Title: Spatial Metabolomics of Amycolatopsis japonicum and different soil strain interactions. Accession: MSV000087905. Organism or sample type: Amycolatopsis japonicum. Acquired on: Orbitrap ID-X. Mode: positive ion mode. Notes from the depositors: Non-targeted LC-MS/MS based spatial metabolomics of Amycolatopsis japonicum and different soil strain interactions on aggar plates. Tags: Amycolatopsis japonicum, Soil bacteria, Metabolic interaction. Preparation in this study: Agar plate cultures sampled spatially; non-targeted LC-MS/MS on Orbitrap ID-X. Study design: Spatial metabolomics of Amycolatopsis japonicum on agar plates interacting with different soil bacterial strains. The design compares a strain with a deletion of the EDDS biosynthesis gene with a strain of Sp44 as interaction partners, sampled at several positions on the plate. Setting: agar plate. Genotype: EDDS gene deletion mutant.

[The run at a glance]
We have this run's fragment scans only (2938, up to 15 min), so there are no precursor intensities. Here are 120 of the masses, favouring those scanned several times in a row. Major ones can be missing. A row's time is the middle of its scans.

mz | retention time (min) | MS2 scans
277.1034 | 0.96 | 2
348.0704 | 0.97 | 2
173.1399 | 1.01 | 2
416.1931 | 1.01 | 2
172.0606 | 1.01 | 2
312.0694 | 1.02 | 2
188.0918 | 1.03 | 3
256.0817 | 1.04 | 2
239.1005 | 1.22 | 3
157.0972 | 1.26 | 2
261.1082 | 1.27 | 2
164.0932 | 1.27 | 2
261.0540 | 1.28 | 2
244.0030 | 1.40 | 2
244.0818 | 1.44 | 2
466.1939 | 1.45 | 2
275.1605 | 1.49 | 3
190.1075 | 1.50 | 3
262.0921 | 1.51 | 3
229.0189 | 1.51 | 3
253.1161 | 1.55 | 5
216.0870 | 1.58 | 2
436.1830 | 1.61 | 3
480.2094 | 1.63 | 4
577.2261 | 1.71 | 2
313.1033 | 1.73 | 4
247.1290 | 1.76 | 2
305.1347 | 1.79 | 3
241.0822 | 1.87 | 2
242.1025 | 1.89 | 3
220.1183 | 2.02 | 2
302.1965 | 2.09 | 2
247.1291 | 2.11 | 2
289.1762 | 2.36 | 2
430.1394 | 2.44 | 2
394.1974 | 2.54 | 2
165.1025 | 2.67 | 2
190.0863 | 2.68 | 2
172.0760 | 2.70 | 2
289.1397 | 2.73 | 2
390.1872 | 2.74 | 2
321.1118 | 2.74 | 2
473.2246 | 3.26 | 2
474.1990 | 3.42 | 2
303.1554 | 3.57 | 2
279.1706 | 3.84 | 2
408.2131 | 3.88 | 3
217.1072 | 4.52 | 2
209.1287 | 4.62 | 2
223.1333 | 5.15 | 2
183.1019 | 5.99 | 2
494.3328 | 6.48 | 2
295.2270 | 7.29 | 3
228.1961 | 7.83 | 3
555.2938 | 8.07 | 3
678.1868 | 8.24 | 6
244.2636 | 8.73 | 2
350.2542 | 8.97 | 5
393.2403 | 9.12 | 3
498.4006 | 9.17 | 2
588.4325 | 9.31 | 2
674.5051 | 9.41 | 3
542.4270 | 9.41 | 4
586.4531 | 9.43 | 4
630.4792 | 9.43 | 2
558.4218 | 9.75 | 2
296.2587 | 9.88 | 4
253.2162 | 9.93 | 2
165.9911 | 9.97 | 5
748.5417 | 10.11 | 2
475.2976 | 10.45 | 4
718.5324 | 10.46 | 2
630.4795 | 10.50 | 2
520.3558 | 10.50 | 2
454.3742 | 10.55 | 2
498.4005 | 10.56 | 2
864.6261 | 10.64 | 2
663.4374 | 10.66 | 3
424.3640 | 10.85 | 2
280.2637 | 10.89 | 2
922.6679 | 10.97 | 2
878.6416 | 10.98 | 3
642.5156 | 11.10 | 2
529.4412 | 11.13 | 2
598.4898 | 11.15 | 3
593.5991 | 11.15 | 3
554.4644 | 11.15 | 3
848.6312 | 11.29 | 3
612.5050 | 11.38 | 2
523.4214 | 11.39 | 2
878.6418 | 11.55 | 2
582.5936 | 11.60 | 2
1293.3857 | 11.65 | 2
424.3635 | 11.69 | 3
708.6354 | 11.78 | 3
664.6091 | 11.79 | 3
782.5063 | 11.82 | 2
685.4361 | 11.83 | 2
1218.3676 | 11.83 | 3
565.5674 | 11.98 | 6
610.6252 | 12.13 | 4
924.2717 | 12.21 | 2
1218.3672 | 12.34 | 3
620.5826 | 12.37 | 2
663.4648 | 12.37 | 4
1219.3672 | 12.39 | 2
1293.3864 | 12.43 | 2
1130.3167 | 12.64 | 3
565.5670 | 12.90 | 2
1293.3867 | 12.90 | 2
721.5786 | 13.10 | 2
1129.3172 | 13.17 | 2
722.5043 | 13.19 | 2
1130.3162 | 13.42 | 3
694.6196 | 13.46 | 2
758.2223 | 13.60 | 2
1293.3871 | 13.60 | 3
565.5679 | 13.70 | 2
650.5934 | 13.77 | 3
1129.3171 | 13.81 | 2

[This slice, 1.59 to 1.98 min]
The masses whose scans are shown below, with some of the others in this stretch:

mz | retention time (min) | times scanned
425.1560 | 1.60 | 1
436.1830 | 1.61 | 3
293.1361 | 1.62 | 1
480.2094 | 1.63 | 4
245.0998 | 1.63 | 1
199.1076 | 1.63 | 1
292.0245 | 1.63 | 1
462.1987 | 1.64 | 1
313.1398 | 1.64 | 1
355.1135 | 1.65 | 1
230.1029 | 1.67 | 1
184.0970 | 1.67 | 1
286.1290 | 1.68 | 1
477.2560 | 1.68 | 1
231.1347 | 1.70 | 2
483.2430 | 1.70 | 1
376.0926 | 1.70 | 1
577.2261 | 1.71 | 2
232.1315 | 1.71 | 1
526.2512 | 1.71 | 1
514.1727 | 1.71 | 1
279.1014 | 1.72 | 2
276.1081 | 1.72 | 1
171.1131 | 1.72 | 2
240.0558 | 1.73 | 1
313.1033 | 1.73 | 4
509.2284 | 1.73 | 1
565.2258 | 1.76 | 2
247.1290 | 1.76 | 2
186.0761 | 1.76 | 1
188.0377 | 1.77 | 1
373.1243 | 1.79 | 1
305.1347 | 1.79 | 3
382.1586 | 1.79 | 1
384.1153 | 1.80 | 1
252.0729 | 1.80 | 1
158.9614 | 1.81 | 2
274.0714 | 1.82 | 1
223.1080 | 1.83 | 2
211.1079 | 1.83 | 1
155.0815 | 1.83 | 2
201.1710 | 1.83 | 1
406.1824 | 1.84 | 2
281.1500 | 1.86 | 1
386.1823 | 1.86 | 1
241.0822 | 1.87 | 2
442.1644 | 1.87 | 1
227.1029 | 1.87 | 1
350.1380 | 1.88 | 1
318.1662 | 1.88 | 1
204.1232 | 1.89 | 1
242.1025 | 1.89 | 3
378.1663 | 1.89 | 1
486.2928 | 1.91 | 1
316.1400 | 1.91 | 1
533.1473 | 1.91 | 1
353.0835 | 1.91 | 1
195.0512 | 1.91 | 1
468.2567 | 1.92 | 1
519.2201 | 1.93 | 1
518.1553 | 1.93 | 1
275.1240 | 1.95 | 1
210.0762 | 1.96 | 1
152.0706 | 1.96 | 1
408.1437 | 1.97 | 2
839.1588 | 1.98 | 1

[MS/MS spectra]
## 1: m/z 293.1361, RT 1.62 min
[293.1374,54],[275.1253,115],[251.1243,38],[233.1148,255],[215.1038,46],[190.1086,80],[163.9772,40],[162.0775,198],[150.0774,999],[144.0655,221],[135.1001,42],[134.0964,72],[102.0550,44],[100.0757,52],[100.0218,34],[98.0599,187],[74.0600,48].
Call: Ion C12H17N6O3+; neutral C12H16N6O3, RDBE 8; structure open.
Peaks:
- m/z 74.0600 C3H8NO+
- m/z 98.0599 C5H8NO+ loss of C7H9N5O2
- m/z 100.0757 C5H10NO+ loss of C7H7N5O2
- m/z 102.0550 C4H8NO2+ loss of C8H9N5O
- m/z 134.0964 C9H12N+ loss of C3H5N5O3
- m/z 144.0655 C6H10NO3+ loss of C6H7N5
- m/z 150.0774 C6H8N5+ loss of C6H9NO3
- m/z 162.0775 C7H8N5+ loss of C5H9NO3
- m/z 190.1086 C9H12N5+ loss of C3H5NO3
- m/z 215.1038 C10H11N6+ loss of C2H6O3
- m/z 233.1148 C10H13N6O+ loss of C2H4O2
- m/z 275.1253 C12H15N6O2+ loss of H2O
- m/z 293.1374 precursor

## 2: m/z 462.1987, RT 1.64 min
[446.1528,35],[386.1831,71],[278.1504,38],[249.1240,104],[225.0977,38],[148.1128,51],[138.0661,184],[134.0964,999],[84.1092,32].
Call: Small ions: 138.0661 C6H8N3O+, 134.0964 C9H12N+. Ranked ion formulas (unconfirmed): C21H28N5O7+, score 0.45.

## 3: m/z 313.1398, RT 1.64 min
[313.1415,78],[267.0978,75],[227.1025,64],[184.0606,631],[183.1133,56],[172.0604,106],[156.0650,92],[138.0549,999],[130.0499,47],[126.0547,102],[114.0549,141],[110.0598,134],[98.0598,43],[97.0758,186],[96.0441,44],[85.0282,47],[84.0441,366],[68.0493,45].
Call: The ion is C14H21N2O6+. Estimated probability 0.98.
Peaks:
- m/z 68.0493 C4H6N+
- m/z 84.0441 C4H6NO+
- m/z 85.0282 C4H5O2+
- m/z 96.0441 C5H6NO+
- m/z 97.0758 C5H9N2+
- m/z 98.0598 C5H8NO+
- m/z 110.0598 C6H8NO+
- m/z 114.0549 C5H8NO2+ loss of C9H13NO4
- m/z 126.0547 C6H8NO2+ loss of C8H13NO4
- m/z 130.0499 C5H8NO3+ loss of C9H13NO3
- m/z 138.0549 C7H8NO2+ loss of C7H13NO4
- m/z 156.0650 C7H10NO3+ loss of C7H11NO3
- m/z 172.0604 C7H10NO4+ loss of C7H11NO2
- m/z 183.1133 C9H15N2O2+ loss of C5H6O4
- m/z 184.0606 C8H10NO4+ loss of C6H11NO2
- m/z 227.1025 C10H15N2O4+ loss of C4H6O2
- m/z 267.0978 C12H15N2O5+ loss of C2H6O
- m/z 313.1415 precursor

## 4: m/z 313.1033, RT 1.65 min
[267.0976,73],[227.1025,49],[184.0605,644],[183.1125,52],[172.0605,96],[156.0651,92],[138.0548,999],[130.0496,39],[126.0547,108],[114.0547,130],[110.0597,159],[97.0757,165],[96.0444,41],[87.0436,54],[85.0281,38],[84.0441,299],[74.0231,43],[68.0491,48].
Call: The ion is C13H17N2O7+. Estimated probability 0.99. Class: Carboxylic acids and derivatives.
Peaks:
- m/z 68.0491 C4H6N+
- m/z 74.0231 C2H4NO2+
- m/z 84.0441 C4H6NO+
- m/z 87.0436 C4H7O2+
- m/z 96.0444 C5H6NO+
- m/z 97.0757 C5H9N2+
- m/z 110.0597 C6H8NO+
- m/z 114.0547 C5H8NO2+ loss of C8H9NO5
- m/z 126.0547 C6H8NO2+ loss of C7H9NO5
- m/z 138.0548 C7H8NO2+ loss of C6H9NO5
- m/z 156.0651 C7H10NO3+ loss of C6H7NO4
- m/z 172.0605 C7H10NO4+ loss of C6H7NO3
- m/z 183.1125 C9H15N2O2+ loss of C4H2O5
- m/z 184.0605 C8H10NO4+ loss of C5H7NO3
- m/z 227.1025 C10H15N2O4+ loss of C3H2O3
- m/z 267.0976 C12H15N2O5+ loss of CH2O2

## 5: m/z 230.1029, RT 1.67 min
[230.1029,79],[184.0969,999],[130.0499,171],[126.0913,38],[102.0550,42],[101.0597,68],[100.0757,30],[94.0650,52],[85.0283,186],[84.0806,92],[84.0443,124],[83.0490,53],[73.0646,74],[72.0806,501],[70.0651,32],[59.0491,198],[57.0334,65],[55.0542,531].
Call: The ion is C10H16NO5+. Estimated probability 1.00. Class: Carboxylic acids and derivatives.
Peaks:
- m/z 55.0542 C4H7+ loss of C6H9NO5
- m/z 57.0334 C3H5O+ loss of C7H11NO4
- m/z 59.0491 C3H7O+ loss of C7H9NO4
- m/z 72.0806 C4H10N+ loss of C6H6O5
- m/z 73.0646 C4H9O+ loss of C6H7NO4
- m/z 83.0490 C5H7O+ loss of C5H9NO4
- m/z 84.0443 C4H6NO+ loss of C6H10O4
- m/z 84.0806 C5H10N+ loss of C5H6O5
- m/z 85.0283 C4H5O2+ loss of C6H11NO3
- m/z 94.0650 C6H8N+ loss of C4H8O5
- m/z 101.0597 C5H9O2+ loss of C5H7NO3
- m/z 102.0550 C4H8NO2+ loss of C6H8O3
- m/z 130.0499 C5H8NO3+ loss of C5H8O2
- m/z 184.0969 C9H14NO3+ loss of CH2O2
- m/z 230.1029 precursor

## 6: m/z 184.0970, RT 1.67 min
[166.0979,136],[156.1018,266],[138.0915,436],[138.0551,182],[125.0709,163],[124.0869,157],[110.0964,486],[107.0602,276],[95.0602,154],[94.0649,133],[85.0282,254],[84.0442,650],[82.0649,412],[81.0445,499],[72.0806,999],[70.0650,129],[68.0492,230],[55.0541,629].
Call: The ion is C9H14NO3+. Possibly formed in the source. Estimated probability 0.98.
Peaks:
- m/z 55.0541 C4H7+ loss of C5H7NO3
- m/z 68.0492 C4H6N+ loss of C5H8O3
- m/z 70.0650 C4H8N+ loss of C5H6O3
- m/z 72.0806 C4H10N+ loss of C5H4O3
- m/z 82.0649 C5H8N+ loss of C4H6O3
- m/z 84.0442 C4H6NO+ loss of C5H8O2
- m/z 85.0282 C4H5O2+ loss of C5H9NO
- m/z 94.0649 C6H8N+ loss of C3H6O3
- m/z 110.0964 C7H12N+ loss of C2H2O3
- m/z 138.0551 C7H8NO2+ loss of C2H6O
- m/z 138.0915 C8H12NO+ loss of CH2O2
- m/z 156.1018 C8H14NO2+ loss of CO

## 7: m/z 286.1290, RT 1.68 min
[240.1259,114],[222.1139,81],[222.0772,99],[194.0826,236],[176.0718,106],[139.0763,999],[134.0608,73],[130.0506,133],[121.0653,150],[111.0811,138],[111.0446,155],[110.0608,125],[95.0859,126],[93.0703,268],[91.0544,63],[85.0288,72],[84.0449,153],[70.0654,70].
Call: Small ions: 95.0859 C7H11+, 93.0703 C7H9+, 91.0544 C7H7+, 85.0288 C4H5O2+, 84.0449 C4H6NO+, 70.0654 C4H8N+. Possible markers: 84.0449 (glutamate or glutamine fragment).

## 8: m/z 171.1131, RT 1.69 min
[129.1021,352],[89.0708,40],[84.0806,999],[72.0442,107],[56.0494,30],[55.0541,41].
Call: C8H15N2O2+; most likely C8H14N2O2 as [M+H]+. No structure assigned. Estimated probability 0.82.
Peaks:
- m/z 55.0541 C4H7+ loss of C4H8N2O2
- m/z 72.0442 C3H6NO+ loss of C5H9NO
- m/z 84.0806 C5H10N+ loss of C3H5NO2
- m/z 89.0708 C3H9N2O+ loss of C5H6O
- m/z 129.1021 C6H13N2O+ loss of C2H2O

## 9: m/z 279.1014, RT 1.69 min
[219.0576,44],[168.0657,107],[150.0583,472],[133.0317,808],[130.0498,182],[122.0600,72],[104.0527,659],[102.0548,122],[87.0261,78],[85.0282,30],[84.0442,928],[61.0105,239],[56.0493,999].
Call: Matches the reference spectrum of gamma-Glutamylmethionine. Formula C10H18N2O5S, ion [M+H]+, structure CSCCC(N=C(O)CCC(N)C(=O)O)C(=O)O. (Carboxylic acids and derivatives).
Peaks:
- m/z 56.0493 C3H6N+
- m/z 61.0105 C2H5S+
- m/z 84.0442 C4H6NO+ loss of C6H13NO4S
- m/z 87.0261 C4H7S+ loss of C6H12N2O5
- m/z 102.0548 C4H8NO2+ loss of C6H11NO3S
- m/z 104.0527 C4H10NS+ loss of C6H9NO5
- m/z 122.0600 C7H8NO+
- m/z 130.0498 C5H8NO3+ loss of C5H11NO2S
- m/z 133.0317 C5H9O2S+ loss of C5H10N2O3
- m/z 150.0583 C5H12NO2S+ loss of C5H7NO3
- m/z 168.0657 C8H10NO3+

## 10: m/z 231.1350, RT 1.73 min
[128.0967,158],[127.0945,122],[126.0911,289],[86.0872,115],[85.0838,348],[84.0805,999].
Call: [M+H]+ of C10H18N2O4, probably N,N'-Diacetyl-lysine, CC(=O)NCCCCC(NC(C)=O)C(=O)O. Estimated probability 0.75.
Peaks:
- m/z 84.0805 C5H10N+ loss of C5H9NO4
- m/z 126.0911 C7H12NO+ loss of C3H7NO3
Candidates for C10H18N2O4 [M+H]+, with the chance of each:
- N,N'-Diacetyl-lysine, CC(=O)NCCCCC(NC(C)=O)C(=O)O (0.75)
- not listed (0.25)

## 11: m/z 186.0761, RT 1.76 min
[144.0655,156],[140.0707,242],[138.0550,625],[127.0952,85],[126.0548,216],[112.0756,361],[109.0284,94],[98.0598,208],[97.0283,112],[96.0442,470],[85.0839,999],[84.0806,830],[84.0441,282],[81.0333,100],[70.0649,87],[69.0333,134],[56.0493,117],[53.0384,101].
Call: The ion is C8H12NO4+. Estimated probability 1.00.
Peaks:
- m/z 53.0384 C4H5+ loss of C4H7NO4
- m/z 56.0493 C3H6N+ loss of C5H6O4
- m/z 69.0333 C4H5O+ loss of C4H7NO3
- m/z 70.0649 C4H8N+ loss of C4H4O4
- m/z 81.0333 C5H5O+ loss of C3H7NO3
- m/z 84.0441 C4H6NO+ loss of C4H6O3
- m/z 84.0806 C5H10N+ loss of C3H2O4
- m/z 96.0442 C5H6NO+ loss of C3H6O3
- m/z 97.0283 C5H5O2+ loss of C3H7NO2
- m/z 98.0598 C5H8NO+ loss of C3H4O3
- m/z 109.0284 C6H5O2+ loss of C2H7NO2
- m/z 112.0756 C6H10NO+ loss of C2H2O3
- m/z 126.0548 C6H8NO2+ loss of C2H4O2
- m/z 138.0550 C7H8NO2+ loss of CH4O2
- m/z 140.0707 C7H10NO2+ loss of CH2O2
- m/z 144.0655 C6H10NO3+ loss of C2H2O

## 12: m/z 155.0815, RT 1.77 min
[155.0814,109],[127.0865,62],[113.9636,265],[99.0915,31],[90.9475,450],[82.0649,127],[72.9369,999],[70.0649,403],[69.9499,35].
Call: Tentative composition C7H11N2O2+. Some main peaks are unassigned, so the spectrum may be mixed.

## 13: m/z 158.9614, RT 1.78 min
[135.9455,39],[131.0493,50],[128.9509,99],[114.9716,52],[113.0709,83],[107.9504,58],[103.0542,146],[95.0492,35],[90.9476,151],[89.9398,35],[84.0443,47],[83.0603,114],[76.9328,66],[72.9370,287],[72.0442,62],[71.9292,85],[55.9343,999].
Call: Reads as salt cluster ion. Estimated probability 0.80.

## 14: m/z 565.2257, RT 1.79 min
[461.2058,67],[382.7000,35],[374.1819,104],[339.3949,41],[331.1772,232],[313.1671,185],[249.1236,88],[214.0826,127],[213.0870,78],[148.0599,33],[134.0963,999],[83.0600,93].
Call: Small ions: 134.0963 C9H12N+, 83.0600 C4H7N2+. Ranked ion formulas (unconfirmed): C24H33N6O10+, score 0.09.

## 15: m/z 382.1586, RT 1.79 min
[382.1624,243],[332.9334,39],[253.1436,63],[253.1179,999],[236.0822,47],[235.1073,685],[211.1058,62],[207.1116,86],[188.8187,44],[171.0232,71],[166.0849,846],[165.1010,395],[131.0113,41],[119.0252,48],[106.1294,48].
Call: C15H25N3NaO7+; most likely C15H25N3O7 as [M+Na]+. No structure assigned. Estimated probability 0.88. Class: Carboxylic acids and derivatives. A better scan would help confirm this.
Peaks:
- m/z 211.1058 C8H16N2NaO3+ loss of C7H9NO4
- m/z 235.1073 C12H15N2O3+
- m/z 253.1179 C12H17N2O4+ loss of C3H8NNaO3
- m/z 253.1436 C14H21O4+ loss of CH4N3NaO3
- m/z 382.1624 precursor

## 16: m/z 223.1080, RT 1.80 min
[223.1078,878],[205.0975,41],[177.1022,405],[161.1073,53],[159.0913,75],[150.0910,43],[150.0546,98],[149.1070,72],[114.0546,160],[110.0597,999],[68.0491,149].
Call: The ion is C11H15N2O3+. Estimated probability 0.99.
Peaks:
- m/z 68.0491 C4H6N+ loss of C7H9NO3
- m/z 110.0597 C6H8NO+ loss of C5H7NO2
- m/z 114.0546 C5H8NO2+ loss of C6H7NO
- m/z 149.1070 C9H13N2+ loss of C2H2O3
- m/z 150.0546 C8H8NO2+ loss of C3H7NO
- m/z 150.0910 C9H12NO+ loss of C2H3NO2
- m/z 159.0913 C10H11N2+ loss of CH2O2 + H2O
- m/z 161.1073 C10H13N2+ loss of CH2O3
- m/z 177.1022 C10H13N2O+ loss of CH2O2
- m/z 205.0975 C11H13N2O2+ loss of H2O
- m/z 223.1078 precursor

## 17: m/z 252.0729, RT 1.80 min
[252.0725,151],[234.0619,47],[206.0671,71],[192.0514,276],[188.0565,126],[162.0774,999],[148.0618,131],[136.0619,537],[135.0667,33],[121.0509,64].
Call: The ion is C9H10N5O4+. Estimated probability 1.00. Class: Carboxylic acids and derivatives.
Peaks:
- m/z 121.0509 C5H5N4+ loss of C4H5NO4
- m/z 136.0619 C5H6N5+ loss of C4H4O4
- m/z 148.0618 C6H6N5+ loss of C3H4O4
- m/z 162.0774 C7H8N5+ loss of C2H2O4
- m/z 188.0565 C8H6N5O+ loss of CH2O2 + H2O
- m/z 192.0514 C7H6N5O2+ loss of C2H4O2
- m/z 206.0671 C8H8N5O2+ loss of CH2O2
- m/z 234.0619 C9H8N5O3+ loss of H2O
- m/z 252.0725 precursor

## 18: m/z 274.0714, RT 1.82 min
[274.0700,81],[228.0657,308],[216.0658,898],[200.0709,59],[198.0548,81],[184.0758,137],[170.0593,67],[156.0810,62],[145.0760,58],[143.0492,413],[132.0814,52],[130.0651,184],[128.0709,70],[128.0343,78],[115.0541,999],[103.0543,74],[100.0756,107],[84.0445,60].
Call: The ion is C14H12NO5+. Estimated probability 0.99.
Peaks:
- m/z 84.0445 C4H6NO+ loss of C10H6O4
- m/z 103.0543 C8H7+ loss of C6H5NO5
- m/z 115.0541 C9H7+ loss of C5H5NO5
- m/z 128.0343 C5H6NO3+ loss of C9H6O2
- m/z 130.0651 C9H8N+ loss of C5H4O5
- m/z 143.0492 C10H7O+ loss of C4H5NO4
- m/z 156.0810 C11H10N+ loss of C3H2O5
- m/z 170.0593 C11H8NO+ loss of C3H4O4
- m/z 184.0758 C12H10NO+ loss of C2H2O4
- m/z 198.0548 C12H8NO2+ loss of C2H4O3
- m/z 200.0709 C12H10NO2+ loss of C2H2O3
- m/z 216.0658 C12H10NO3+ loss of C2H2O2
- m/z 228.0657 C13H10NO3+ loss of CH2O2
- m/z 274.0700 precursor

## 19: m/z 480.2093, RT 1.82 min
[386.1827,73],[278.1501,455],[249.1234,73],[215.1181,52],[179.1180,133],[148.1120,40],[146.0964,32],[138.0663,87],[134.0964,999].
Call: Ranked ion formulas (unconfirmed): C21H30N5O8+, score 0.54. Top candidate: [M+H]+ of C21H29N5O8. Under C21H30N5O8+: assigned ions: 386.1827 C19H24N5O4+, 278.1501 C14H20N3O3+, 249.1234 C13H17N2O3+, 215.1181 C13H15N2O+, 179.1180 C10H15N2O+, 138.0663 C6H8N3O+, 134.0964 C9H12N+.

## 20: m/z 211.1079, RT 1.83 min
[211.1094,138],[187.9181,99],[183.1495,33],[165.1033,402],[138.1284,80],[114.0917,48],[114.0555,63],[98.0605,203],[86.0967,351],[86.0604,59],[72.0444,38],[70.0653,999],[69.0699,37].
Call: C10H15N2O3+; most likely C10H14N2O3 as [M+H]+. No structure assigned. Estimated probability 0.87. Class: Carboxylic acids and derivatives.
Peaks:
- m/z 70.0653 C4H8N+ loss of C6H7NO3
- m/z 86.0604 C4H8NO+ loss of C6H7NO2
- m/z 86.0967 C5H12N+ loss of C5H3NO3
- m/z 98.0605 C5H8NO+ loss of C5H7NO2
- m/z 114.0555 C5H8NO2+ loss of C5H7NO
- m/z 114.0917 C6H12NO+ loss of C4H3NO2
- m/z 211.1094 precursor
Candidates for C10H14N2O3 [M+H]+, with the chance of each:
- Pelopurin A, O=C1C2CCCN2C(=O)C2(O)CCCN12 (0.19)
- O=C1C2C(O)CCN2C(=O)C2CCCN12 (in silico) (0.03)
- not listed (0.78)

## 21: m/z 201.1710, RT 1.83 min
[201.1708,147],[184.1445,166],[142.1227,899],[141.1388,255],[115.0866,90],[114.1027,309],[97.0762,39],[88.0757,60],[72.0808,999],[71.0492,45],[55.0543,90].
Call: C9H21N4O+; most likely C9H20N4O as [M+H]+. No structure assigned. Estimated probability 1.00. Class: Carboxylic acids and derivatives.
Peaks:
- m/z 55.0543 C4H7+ loss of C5H14N4O
- m/z 71.0492 C4H7O+ loss of C5H14N4
- m/z 72.0808 C4H10N+ loss of C5H11N3O
- m/z 88.0757 C4H10NO+ loss of C5H11N3
- m/z 114.1027 C5H12N3+ loss of C4H9NO
- m/z 115.0866 C5H11N2O+ loss of C4H10N2
- m/z 141.1388 C8H17N2+ loss of CH4N2O
- m/z 142.1227 C8H16NO+ loss of CH5N3
- m/z 184.1445 C9H18N3O+ loss of NH3
- m/z 201.1708 precursor

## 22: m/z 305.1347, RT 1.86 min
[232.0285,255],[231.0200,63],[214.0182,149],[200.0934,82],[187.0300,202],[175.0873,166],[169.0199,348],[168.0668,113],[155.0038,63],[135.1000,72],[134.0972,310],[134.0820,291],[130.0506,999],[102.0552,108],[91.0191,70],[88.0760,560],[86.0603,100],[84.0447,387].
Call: C12H21N2O7+; most likely C12H20N2O7 as [M+H]+. No structure assigned. Estimated probability 0.92. Class: Carboxylic acids and derivatives. A better scan would help confirm this.
Peaks:
- m/z 84.0447 C4H6NO+
- m/z 86.0603 C4H8NO+
- m/z 88.0760 C4H10NO+
- m/z 102.0552 C4H8NO2+
- m/z 130.0506 C5H8NO3+ loss of C7H13NO4
- m/z 134.0820 C5H12NO3+ loss of C7H9NO4
- m/z 134.0972 C9H12N+ loss of C3H9NO7
- m/z 175.0873 C10H11N2O+
Candidates for C12H20N2O7 [M+H]+, with the chance of each:
- CC(C)C(NC(=O)CCC(NCC(=O)O)C(=O)O)C(=O)O (in silico) (0.08)
- CC(C)C(NC(=O)CNC(CCC(=O)O)C(=O)O)C(=O)O (0.03)
- not listed (0.89)

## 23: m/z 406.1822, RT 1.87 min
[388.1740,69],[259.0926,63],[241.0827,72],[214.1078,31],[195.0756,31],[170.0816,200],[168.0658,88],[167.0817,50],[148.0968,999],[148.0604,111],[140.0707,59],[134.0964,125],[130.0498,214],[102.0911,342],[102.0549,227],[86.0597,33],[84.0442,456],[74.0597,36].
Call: C16H28N3O9+; most likely C16H27N3O9 as [M+H]+. No structure assigned. Estimated probability 1.00.
Peaks:
- m/z 84.0442 C4H6NO+
- m/z 102.0549 C4H8NO2+
- m/z 102.0911 C5H12NO+
- m/z 130.0498 C5H8NO3+
- m/z 134.0964 C9H12N+
- m/z 140.0707 C7H10NO2+
- m/z 148.0604 C5H10NO4+
- m/z 148.0968 C6H14NO3+
- m/z 167.0817 C8H11N2O2+
- m/z 168.0658 C8H10NO3+
- m/z 170.0816 C8H12NO3+
- m/z 241.0827 C10H13N2O5+ loss of C6H15NO4
- m/z 259.0926 C10H15N2O6+ loss of C6H13NO3

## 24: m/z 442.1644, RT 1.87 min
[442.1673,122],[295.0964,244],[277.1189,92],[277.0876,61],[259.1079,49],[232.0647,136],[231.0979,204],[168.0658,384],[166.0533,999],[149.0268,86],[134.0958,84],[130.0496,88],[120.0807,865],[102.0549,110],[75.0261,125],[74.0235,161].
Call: C19H28N3O7S+; most likely C19H27N3O7S as [M+H]+. No structure assigned. Estimated probability 1.00. Class: Carboxylic acids and derivatives.
Peaks:
- m/z 74.0235 C2H4NO2+
- m/z 75.0261 C3H7S+
- m/z 102.0549 C4H8NO2+
- m/z 120.0807 C8H10N+
- m/z 130.0496 C5H8NO3+
- m/z 134.0958 C9H12N+
- m/z 149.0268 C5H9O3S+
- m/z 166.0533 C5H12NO3S+
- m/z 168.0658 C8H10NO3+
- m/z 231.0979 C9H15N2O5+
- m/z 259.1079 C14H15N2O3+ loss of C5H13NO4S
- m/z 277.1189 C14H17N2O4+ loss of C5H11NO3S
- m/z 442.1673 precursor

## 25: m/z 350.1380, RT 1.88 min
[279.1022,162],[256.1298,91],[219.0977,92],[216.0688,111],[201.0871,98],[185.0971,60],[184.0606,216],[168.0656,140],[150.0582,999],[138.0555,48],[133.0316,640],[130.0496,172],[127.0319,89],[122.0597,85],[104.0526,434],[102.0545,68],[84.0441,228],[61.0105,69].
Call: C13H24N3O6S+; most likely C13H23N3O6S as [M+H]+. No structure assigned. Estimated probability 1.00. Class: Carboxylic acids and derivatives.
Peaks:
- m/z 61.0105 C2H5S+
- m/z 84.0441 C4H6NO+
- m/z 102.0545 C4H8NO2+
- m/z 104.0526 C4H10NS+
- m/z 122.0597 C7H8NO+
- m/z 127.0319 C5H7N2S+
- m/z 130.0496 C5H8NO3+
- m/z 133.0316 C5H9O2S+
- m/z 138.0555 C7H8NO2+
- m/z 150.0582 C5H12NO2S+
- m/z 168.0656 C8H10NO3+ loss of C5H14N2O3S
- m/z 184.0606 C8H10NO4+ loss of C5H14N2O2S
- m/z 201.0871 C8H13N2O4+ loss of C5H11NO2S
- m/z 216.0688 C9H14NO3S+ loss of C4H10N2O3
- m/z 219.0977 C8H15N2O5+ loss of C5H9NOS
- m/z 256.1298 C11H18N3O4+ loss of C2H6O2S
Candidates for C13H23N3O6S [M+H]+, with the chance of each:
- CSCCC(NC(=O)CCC(NC(=O)C(C)N)C(=O)O)C(=O)O (in silico) (0.22)
- not listed (0.78)

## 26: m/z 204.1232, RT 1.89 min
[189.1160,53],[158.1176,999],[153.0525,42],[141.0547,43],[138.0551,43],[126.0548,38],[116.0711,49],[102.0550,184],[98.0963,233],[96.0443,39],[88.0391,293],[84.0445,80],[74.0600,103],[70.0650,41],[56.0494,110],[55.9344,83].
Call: The ion is C9H18NO4+. Estimated probability 1.00. Class: Carboxylic acids and derivatives.
Peaks:
- m/z 56.0494 C3H6N+ loss of C6H12O4
- m/z 70.0650 C4H8N+ loss of C5H10O4
- m/z 74.0600 C3H8NO+ loss of C6H10O3
- m/z 84.0445 C4H6NO+ loss of C5H12O3
- m/z 88.0391 C3H6NO2+ loss of C6H12O2
- m/z 98.0963 C6H12N+ loss of C3H6O4
- m/z 102.0550 C4H8NO2+ loss of C5H10O2
- m/z 116.0711 C5H10NO2+ loss of C4H8O2
- m/z 138.0551 C7H8NO2+
- m/z 141.0547 C7H9O3+
- m/z 158.1176 C8H16NO2+ loss of CH2O2

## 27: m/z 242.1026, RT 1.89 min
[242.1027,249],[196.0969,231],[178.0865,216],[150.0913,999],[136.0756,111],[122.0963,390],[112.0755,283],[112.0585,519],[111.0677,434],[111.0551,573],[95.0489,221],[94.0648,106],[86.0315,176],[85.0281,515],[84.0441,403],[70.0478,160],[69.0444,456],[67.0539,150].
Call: The ion is C11H16NO5+. Estimated probability 0.99. Class: Carboxylic acids and derivatives.
Peaks:
- m/z 67.0539 C5H7+ loss of C6H9NO5
- m/z 84.0441 C4H6NO+ loss of C7H10O4
- m/z 85.0281 C4H5O2+ loss of C7H11NO3
- m/z 94.0648 C6H8N+ loss of C5H8O5
- m/z 95.0489 C6H7O+ loss of C5H9NO4
- m/z 112.0755 C6H10NO+ loss of C5H6O4
- m/z 122.0963 C8H12N+ loss of C3H4O5
- m/z 136.0756 C8H10NO+ loss of C3H6O4
- m/z 150.0913 C9H12NO+ loss of C2H4O4
- m/z 178.0865 C10H12NO2+ loss of CH2O2 + H2O
- m/z 196.0969 C10H14NO3+ loss of CH2O2
- m/z 242.1027 precursor

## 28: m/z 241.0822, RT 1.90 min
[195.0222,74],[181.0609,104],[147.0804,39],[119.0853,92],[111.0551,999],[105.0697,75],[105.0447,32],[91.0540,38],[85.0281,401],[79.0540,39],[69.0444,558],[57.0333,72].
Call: The ion is C10H13N2O5+. Possibly formed in the source. Estimated probability 0.99.
Peaks:
- m/z 57.0333 C3H5O+ loss of C7H8N2O4
- m/z 69.0444 C3H5N2+ loss of C7H8O5
- m/z 85.0281 C4H5O2+ loss of C6H8N2O3
- m/z 105.0697 C8H9+ loss of C2H4N2O5
- m/z 111.0551 C5H7N2O+ loss of C5H6O4
- m/z 119.0853 C9H11+ loss of CH2N2O5
- m/z 181.0609 C8H9N2O3+ loss of C2H4O2

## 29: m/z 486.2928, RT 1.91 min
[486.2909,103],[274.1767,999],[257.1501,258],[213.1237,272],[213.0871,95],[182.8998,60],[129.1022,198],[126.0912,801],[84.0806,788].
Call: Small ions: 129.1022 C6H13N2O+, 126.0912 C7H12NO+, 84.0806 C5H10N+. Possible markers: 84.0806 (lysine or pipecolate immonium). Ranked ion formulas (unconfirmed): C22H40N5O7+, score 0.17.

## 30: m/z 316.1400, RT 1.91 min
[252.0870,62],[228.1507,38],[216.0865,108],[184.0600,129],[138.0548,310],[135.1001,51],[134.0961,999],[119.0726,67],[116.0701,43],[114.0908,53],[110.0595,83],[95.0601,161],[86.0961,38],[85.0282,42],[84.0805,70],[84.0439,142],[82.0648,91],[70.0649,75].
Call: Small ions: 138.0548 C7H8NO2+, 134.0961 C9H12N+, 110.0595 C6H8NO+, 95.0601 C5H7N2+, 84.0805 C5H10N+, 84.0439 C4H6NO+, 82.0648 C5H8N+, 70.0649 C4H8N+. Ranked ion formulas (unconfirmed): C14H22NO7+, score 0.33.

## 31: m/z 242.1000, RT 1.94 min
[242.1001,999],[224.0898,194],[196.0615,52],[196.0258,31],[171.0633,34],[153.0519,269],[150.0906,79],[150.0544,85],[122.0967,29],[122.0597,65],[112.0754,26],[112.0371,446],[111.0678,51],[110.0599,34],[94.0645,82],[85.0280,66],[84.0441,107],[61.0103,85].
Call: pantothenic acid, CC(C)(CO)C(O)C(=O)NCCC(=O)O; C9H17NO5, [M+Na]+. No standard was run. Estimated probability 0.91. Class: Organooxygen compounds.
Peaks:
- m/z 84.0441 C4H6NO+ loss of C5H11NaO4
- m/z 85.0280 C4H5O2+ loss of C5H12NNaO3
- m/z 94.0645 C6H8N+
- m/z 110.0599 C6H8NO+
- m/z 112.0371 C3H7NNaO2+ loss of C6H10O3
- m/z 112.0754 C6H10NO+ loss of C3H7NaO4
- m/z 122.0597 C7H8NO+
- m/z 122.0967 C8H12N+
- m/z 150.0544 C8H8NO2+
- m/z 150.0906 C9H12NO+
- m/z 153.0519 C6H10NaO3+ loss of C3H7NO2
- m/z 171.0633 C6H12NaO4+ loss of C3H5NO
- m/z 224.0898 C9H15NNaO4+ loss of H2O
- m/z 242.1001 precursor
Candidates for C9H17NO5 [M+Na]+, with the chance of each:
- pantothenic acid, CC(C)(CO)C(O)C(=O)NCCC(=O)O (0.91)
- not listed (0.09)

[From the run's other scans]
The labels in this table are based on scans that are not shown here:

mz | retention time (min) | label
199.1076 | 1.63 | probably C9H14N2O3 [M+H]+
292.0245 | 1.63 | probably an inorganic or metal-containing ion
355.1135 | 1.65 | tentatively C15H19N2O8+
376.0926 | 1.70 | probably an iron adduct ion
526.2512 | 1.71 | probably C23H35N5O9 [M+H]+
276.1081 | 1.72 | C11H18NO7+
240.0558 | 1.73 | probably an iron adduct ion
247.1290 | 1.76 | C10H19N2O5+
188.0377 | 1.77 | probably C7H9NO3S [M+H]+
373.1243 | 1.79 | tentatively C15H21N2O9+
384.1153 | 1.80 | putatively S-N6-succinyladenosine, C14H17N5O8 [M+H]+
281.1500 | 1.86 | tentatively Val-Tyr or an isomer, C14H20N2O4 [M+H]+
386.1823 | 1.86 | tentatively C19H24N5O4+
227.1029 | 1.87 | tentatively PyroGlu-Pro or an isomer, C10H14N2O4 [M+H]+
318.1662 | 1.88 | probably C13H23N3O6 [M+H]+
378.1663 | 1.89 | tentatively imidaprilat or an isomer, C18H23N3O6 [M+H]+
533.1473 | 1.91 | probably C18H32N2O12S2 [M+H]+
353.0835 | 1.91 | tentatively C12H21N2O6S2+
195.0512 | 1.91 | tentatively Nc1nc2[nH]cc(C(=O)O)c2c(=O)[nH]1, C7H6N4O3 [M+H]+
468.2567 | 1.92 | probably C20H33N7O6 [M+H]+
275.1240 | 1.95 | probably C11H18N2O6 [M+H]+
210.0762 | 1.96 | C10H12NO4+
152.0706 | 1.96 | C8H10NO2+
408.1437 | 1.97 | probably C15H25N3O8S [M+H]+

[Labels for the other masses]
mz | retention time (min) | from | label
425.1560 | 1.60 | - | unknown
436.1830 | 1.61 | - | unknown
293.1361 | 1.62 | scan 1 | C12H17N6O3+
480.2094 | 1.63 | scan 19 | unknown
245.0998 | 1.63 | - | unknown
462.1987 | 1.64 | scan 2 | unknown
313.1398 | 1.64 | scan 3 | C14H21N2O6+
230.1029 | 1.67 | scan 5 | C10H16NO5+
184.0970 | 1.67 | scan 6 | C9H14NO3+
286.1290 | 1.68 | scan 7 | unknown
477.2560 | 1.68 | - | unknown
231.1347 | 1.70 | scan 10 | likely N,N'-Diacetyl-lysine, C10H18N2O4 [M+H]+
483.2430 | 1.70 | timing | probably [2M+Na]+ of the molecule that gives 231.1347 (likely N,N'-Diacetyl-lysine)
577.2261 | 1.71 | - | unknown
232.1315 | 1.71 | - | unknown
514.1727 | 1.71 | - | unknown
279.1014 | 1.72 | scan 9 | putatively gamma-Glutamylmethionine, C10H18N2O5S [M+H]+
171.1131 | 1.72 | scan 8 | probably C8H14N2O2 [M+H]+
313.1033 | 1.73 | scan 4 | C13H17N2O7+
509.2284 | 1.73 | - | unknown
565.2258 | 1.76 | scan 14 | unknown
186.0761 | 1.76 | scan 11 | C8H12NO4+
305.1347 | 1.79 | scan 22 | probably C12H20N2O7 [M+H]+
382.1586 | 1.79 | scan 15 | probably C15H25N3O7 [M+Na]+
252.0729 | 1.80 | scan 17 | C9H10N5O4+
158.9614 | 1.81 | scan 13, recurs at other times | probably a salt cluster ion (perhaps background, or a peak's tail)
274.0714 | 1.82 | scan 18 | C14H12NO5+
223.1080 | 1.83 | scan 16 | C11H15N2O3+
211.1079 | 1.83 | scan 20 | probably C10H14N2O3 [M+H]+
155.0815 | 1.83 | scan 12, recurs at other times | tentatively C7H11N2O2+ (the spectrum may be mixed) (perhaps background, or a peak's tail)
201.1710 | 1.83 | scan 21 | probably C9H20N4O [M+H]+
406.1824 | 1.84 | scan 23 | probably C16H27N3O9 [M+H]+
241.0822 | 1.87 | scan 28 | C10H13N2O5+
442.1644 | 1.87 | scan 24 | probably C19H27N3O7S [M+H]+
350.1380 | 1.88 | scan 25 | probably C13H23N3O6S [M+H]+
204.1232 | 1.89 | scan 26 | C9H18NO4+
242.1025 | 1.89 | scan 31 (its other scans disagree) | pantothenic acid, C9H17NO5 [M+Na]+
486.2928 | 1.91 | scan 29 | unknown
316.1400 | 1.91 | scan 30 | unknown
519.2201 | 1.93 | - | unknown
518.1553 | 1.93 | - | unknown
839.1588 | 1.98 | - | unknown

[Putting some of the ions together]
- At 1.70 min, 2 masses probably come from one molecule, likely N,N'-Diacetyl-lysine (C10H18N2O4): 231.1347 [M+H]+ and 483.2430 [2M+Na]+.